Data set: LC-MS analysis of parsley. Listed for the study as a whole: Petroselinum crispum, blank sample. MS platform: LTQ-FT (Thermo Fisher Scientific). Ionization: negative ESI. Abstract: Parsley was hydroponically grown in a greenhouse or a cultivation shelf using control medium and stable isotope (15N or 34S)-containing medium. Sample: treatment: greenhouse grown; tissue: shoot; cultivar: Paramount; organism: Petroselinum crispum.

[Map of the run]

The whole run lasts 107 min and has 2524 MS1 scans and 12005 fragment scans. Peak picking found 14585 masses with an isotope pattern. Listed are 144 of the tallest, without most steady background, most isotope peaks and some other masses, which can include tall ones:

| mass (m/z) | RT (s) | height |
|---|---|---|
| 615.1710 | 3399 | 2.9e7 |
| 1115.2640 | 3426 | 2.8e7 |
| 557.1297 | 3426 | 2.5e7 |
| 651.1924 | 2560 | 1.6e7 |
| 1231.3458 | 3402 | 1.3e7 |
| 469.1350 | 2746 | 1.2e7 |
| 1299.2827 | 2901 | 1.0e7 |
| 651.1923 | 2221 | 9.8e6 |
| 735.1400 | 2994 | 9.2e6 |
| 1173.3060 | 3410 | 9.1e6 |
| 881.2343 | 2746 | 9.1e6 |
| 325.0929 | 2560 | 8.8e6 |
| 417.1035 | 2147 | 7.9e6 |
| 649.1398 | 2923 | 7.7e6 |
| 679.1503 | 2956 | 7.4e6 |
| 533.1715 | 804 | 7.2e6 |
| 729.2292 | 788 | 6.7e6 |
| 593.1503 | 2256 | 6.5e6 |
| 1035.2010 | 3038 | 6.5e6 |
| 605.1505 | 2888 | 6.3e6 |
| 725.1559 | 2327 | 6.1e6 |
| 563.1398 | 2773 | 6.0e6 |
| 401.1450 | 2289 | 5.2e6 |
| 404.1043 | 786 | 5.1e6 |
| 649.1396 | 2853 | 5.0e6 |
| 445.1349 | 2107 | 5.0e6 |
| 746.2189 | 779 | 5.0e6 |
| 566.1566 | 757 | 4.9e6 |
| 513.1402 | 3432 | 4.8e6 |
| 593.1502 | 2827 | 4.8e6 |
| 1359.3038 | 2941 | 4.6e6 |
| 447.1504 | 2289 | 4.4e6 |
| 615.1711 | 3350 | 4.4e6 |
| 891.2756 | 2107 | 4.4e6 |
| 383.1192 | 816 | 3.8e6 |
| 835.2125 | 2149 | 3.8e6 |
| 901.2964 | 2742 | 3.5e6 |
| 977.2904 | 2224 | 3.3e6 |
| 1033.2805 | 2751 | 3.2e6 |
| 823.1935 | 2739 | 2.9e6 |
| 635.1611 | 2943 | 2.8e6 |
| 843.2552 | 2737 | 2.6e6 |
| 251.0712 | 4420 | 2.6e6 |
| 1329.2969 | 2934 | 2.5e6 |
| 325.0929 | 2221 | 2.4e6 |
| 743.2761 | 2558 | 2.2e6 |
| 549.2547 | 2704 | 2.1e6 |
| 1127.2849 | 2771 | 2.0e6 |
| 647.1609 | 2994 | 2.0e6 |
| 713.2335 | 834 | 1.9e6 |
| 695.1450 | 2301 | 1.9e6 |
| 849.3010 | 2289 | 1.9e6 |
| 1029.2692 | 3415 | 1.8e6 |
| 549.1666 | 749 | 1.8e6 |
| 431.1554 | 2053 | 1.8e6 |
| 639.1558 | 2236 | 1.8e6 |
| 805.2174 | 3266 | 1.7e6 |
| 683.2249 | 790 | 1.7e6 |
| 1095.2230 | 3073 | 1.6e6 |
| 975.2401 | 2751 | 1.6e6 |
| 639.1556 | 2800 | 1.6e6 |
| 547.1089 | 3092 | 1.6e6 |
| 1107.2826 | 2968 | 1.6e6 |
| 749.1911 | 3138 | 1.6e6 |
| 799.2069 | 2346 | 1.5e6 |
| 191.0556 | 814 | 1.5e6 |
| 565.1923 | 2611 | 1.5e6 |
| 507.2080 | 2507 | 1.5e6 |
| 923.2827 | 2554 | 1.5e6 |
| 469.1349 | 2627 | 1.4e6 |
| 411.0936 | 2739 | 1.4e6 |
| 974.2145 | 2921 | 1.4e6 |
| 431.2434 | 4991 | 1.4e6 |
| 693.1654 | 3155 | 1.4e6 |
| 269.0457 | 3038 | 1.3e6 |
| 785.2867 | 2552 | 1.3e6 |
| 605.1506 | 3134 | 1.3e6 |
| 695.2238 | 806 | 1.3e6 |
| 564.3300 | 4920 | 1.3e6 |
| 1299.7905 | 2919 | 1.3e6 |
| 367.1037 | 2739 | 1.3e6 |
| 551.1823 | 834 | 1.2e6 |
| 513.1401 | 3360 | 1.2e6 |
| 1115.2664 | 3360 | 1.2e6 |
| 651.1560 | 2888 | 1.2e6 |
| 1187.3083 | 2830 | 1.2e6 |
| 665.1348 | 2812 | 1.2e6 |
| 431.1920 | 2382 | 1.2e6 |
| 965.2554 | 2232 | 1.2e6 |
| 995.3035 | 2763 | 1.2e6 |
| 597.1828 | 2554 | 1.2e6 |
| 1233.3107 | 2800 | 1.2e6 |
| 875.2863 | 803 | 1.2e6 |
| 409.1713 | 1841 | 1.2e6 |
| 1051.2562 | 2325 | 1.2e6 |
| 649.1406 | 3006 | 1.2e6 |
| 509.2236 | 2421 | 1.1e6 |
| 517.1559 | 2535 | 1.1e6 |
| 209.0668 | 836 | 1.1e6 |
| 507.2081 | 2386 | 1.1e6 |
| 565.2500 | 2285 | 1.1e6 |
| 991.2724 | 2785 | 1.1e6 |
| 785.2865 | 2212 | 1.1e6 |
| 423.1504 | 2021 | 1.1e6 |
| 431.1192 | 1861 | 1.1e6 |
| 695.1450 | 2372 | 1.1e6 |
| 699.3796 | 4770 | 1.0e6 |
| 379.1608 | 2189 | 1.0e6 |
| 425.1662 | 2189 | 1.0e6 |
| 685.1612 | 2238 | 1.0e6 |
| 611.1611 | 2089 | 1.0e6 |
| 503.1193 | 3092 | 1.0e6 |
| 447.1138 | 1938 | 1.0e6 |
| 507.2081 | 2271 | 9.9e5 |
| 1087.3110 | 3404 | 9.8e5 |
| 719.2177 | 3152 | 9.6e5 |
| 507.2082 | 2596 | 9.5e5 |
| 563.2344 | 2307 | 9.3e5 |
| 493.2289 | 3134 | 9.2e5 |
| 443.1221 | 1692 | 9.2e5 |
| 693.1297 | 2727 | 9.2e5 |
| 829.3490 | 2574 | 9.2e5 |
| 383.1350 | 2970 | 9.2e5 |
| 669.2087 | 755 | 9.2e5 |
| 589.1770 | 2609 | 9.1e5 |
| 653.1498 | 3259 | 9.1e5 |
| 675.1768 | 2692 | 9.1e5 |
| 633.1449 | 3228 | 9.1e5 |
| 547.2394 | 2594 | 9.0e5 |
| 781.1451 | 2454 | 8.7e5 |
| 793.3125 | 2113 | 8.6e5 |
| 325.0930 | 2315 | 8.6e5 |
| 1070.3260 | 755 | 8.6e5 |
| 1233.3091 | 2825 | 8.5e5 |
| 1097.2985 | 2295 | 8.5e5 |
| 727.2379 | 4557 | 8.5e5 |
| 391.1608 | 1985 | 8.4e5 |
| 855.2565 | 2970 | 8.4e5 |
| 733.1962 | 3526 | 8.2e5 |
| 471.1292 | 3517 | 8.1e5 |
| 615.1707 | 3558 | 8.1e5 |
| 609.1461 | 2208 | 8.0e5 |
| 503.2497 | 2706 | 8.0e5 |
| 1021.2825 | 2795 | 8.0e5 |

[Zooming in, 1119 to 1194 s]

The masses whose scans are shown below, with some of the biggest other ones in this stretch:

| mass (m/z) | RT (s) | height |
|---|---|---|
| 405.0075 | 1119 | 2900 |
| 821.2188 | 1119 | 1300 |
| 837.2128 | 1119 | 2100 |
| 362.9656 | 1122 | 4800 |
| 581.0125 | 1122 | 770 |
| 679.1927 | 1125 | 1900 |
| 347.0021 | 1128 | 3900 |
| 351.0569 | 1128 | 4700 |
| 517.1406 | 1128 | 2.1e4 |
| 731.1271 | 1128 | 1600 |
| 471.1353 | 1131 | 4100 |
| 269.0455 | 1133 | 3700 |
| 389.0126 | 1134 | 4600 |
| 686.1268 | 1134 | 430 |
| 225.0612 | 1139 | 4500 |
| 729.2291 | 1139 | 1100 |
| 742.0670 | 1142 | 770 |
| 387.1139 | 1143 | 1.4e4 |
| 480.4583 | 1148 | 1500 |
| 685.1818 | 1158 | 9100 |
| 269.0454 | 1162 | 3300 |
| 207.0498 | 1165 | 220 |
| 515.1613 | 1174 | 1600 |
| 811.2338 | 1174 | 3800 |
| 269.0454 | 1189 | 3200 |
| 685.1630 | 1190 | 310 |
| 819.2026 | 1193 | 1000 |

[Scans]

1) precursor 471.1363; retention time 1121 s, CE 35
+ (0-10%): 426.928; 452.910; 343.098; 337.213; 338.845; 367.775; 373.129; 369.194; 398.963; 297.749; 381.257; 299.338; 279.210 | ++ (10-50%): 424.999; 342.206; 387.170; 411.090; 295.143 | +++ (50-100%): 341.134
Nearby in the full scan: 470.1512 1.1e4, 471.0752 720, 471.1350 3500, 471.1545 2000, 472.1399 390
Tentative composition C17H27O15-. Another ion of the same compound would help confirm this. Some main peaks are unassigned, so the spectrum may be mixed. The spectrum may be mixed.

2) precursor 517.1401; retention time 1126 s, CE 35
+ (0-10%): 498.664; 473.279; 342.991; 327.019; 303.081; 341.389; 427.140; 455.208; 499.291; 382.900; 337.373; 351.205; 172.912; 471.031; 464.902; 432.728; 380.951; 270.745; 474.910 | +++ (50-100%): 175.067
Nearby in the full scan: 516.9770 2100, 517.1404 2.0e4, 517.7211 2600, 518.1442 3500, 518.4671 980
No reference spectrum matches. Candidate ion formulas, none certain: C23H25N4O8S-, score 0.12.

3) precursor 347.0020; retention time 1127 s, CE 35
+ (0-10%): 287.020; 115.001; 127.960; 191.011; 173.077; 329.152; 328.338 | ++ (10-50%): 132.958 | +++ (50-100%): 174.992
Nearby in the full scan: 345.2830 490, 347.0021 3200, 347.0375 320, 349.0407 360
Reads as inorganic or metal-containing ion. A better scan would help confirm this. Confidence 0.78.

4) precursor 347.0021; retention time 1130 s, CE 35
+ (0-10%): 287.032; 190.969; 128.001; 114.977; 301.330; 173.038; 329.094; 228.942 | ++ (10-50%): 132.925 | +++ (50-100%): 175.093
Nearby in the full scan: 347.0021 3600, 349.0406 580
Reads as inorganic or metal-containing ion. A better scan would help confirm this. Confidence 0.78.

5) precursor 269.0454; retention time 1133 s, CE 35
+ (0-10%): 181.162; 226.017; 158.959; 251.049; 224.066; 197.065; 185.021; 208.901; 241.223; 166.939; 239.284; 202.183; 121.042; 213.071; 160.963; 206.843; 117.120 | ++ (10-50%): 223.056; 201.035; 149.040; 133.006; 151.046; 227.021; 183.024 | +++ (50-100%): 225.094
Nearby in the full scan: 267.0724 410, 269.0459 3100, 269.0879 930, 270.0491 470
Tentative composition C15H9O5-. Some main peaks are unassigned, so the spectrum may be mixed.

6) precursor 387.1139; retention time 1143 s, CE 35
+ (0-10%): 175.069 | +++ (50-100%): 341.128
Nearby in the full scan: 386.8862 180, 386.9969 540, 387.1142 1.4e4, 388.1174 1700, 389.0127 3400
Tentative composition C13H23O13-. A better scan would help confirm this. Some main peaks are unassigned, so the spectrum may be mixed.

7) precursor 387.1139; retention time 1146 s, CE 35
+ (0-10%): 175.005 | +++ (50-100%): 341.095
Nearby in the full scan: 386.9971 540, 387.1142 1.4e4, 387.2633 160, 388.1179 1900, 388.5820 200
Tentative composition C13H23O13-. A better scan would help confirm this. Some main peaks are unassigned, so the spectrum may be mixed.

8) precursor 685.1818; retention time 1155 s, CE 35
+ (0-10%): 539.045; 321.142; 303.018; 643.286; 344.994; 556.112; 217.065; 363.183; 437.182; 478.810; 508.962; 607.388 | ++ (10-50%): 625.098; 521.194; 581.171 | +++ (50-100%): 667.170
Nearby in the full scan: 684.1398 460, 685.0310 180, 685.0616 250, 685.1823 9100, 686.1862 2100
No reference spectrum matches. Candidate ion formulas, none certain: C29H35FN2O14P-, score 0.64. The first would be C29H36FN2O14P as [M-H]-. Assuming C29H35FN2O14P-: assigned ions: 667.170 C29H33FN2O13P-, 581.171 C26H31FN2O10P-, 344.994 C11H7FN2O8P-. Mass differences fit H2O to 667.170.

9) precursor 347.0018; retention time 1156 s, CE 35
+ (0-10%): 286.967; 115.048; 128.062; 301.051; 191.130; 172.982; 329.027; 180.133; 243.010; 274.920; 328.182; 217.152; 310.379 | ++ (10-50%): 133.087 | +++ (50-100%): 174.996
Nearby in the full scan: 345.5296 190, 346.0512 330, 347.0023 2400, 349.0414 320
Reads as inorganic or metal-containing ion. A better scan would help confirm this. Confidence 0.78.

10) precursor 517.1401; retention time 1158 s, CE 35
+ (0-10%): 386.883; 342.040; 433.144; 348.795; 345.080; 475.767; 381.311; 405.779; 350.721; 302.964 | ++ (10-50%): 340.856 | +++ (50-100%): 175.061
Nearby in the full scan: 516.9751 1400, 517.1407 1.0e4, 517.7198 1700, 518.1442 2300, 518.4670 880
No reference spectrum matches. Candidate ion formulas, none certain: C31H21N2O6-, score 0.41.

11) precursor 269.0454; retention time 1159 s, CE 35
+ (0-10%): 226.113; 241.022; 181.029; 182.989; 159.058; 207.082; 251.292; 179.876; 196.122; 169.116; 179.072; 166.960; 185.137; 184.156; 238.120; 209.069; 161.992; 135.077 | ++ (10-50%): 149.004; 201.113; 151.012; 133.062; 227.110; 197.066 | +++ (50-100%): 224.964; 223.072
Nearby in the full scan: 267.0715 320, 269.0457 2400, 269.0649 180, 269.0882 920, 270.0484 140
Tentative composition C15H9O5-. A better scan would help confirm this. Some main peaks are unassigned, so the spectrum may be mixed.

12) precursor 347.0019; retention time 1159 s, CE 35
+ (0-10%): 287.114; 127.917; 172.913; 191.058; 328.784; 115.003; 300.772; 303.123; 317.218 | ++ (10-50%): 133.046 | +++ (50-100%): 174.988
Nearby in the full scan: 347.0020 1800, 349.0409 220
Reads as inorganic or metal-containing ion. A better scan would help confirm this. Confidence 0.78.

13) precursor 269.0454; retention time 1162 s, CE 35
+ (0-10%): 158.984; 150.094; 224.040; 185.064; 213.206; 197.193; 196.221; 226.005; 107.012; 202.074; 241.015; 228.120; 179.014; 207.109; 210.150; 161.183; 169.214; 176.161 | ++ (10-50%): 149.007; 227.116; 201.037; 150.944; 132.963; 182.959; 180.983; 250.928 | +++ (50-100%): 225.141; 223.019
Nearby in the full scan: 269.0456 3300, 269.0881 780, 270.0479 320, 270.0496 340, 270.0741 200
Tentative composition C15H9O5-. A better scan would help confirm this. Some main peaks are unassigned, so the spectrum may be mixed.

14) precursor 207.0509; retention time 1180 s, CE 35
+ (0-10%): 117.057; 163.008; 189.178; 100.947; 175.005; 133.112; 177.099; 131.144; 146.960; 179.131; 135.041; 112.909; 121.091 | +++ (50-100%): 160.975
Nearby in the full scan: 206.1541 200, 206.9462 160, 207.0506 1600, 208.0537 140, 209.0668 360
Tentative composition C7H11O7-. A better scan would help confirm this. Some main peaks are unassigned, so the spectrum may be mixed.

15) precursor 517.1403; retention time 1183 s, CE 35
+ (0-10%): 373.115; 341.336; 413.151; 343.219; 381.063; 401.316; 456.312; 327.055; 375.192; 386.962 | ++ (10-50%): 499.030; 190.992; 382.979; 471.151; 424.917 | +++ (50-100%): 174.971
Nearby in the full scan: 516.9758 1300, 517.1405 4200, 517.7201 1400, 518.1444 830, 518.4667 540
Ion formula C18H29O17-; adduct and structure open. A better scan would help confirm this. Some main peaks are unassigned, so the spectrum may be mixed. The spectrum may be mixed.

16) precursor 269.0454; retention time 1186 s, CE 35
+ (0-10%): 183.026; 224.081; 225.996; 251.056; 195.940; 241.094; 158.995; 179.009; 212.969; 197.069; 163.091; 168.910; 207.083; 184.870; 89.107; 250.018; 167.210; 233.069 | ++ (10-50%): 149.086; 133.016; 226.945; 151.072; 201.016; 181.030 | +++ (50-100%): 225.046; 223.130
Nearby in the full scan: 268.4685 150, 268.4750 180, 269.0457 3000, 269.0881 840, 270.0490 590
Tentative composition C15H9O5-. A better scan would help confirm this. Some main peaks are unassigned, so the spectrum may be mixed.

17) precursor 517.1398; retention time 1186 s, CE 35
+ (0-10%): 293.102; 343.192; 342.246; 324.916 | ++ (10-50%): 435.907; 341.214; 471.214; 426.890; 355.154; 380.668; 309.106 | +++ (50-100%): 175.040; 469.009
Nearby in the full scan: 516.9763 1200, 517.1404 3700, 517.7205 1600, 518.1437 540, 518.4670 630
Ion formula C18H29O17-; adduct and structure open. A better scan would help confirm this. Some main peaks are unassigned, so the spectrum may be mixed. The spectrum may be mixed.

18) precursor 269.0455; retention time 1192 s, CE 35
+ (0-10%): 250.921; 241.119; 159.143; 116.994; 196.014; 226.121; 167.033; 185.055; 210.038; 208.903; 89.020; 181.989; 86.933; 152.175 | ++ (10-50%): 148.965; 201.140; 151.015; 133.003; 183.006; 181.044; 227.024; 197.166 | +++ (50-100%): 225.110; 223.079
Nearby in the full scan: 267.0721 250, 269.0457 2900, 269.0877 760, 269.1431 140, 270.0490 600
Tentative composition C15H9O5-. A better scan would help confirm this. Some main peaks are unassigned, so the spectrum may be mixed.

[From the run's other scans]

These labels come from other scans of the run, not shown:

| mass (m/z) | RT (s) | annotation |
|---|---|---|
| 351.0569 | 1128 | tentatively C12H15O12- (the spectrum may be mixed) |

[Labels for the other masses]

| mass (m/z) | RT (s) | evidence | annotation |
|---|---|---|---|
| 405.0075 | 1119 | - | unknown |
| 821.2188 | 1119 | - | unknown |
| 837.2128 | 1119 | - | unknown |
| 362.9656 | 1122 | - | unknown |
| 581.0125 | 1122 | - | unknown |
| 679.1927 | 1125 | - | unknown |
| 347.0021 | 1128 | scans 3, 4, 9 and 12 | probably an inorganic or metal-containing ion |
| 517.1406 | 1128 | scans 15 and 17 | probably C18H29O17- (the spectrum may be mixed) |
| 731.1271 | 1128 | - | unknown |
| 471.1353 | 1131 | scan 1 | tentatively C17H27O15- (the spectrum may be mixed) |
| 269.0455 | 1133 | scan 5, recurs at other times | tentatively C15H9O5- (the spectrum may be mixed) (perhaps background, or a peak's tail) |
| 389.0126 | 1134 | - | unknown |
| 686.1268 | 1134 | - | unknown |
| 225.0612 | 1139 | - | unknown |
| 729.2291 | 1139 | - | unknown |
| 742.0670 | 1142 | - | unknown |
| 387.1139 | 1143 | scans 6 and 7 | tentatively C13H23O13- (the spectrum may be mixed) |
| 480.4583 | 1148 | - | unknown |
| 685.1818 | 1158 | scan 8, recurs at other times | unknown (perhaps background, or a peak's tail) |
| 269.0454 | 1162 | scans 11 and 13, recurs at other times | tentatively C15H9O5- (the spectrum may be mixed) (perhaps background, or a peak's tail) |
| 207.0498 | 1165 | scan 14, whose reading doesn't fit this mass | unknown |
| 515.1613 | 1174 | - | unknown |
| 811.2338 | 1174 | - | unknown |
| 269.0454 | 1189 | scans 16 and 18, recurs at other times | tentatively C15H9O5- (the spectrum may be mixed) (perhaps background, or a peak's tail) |
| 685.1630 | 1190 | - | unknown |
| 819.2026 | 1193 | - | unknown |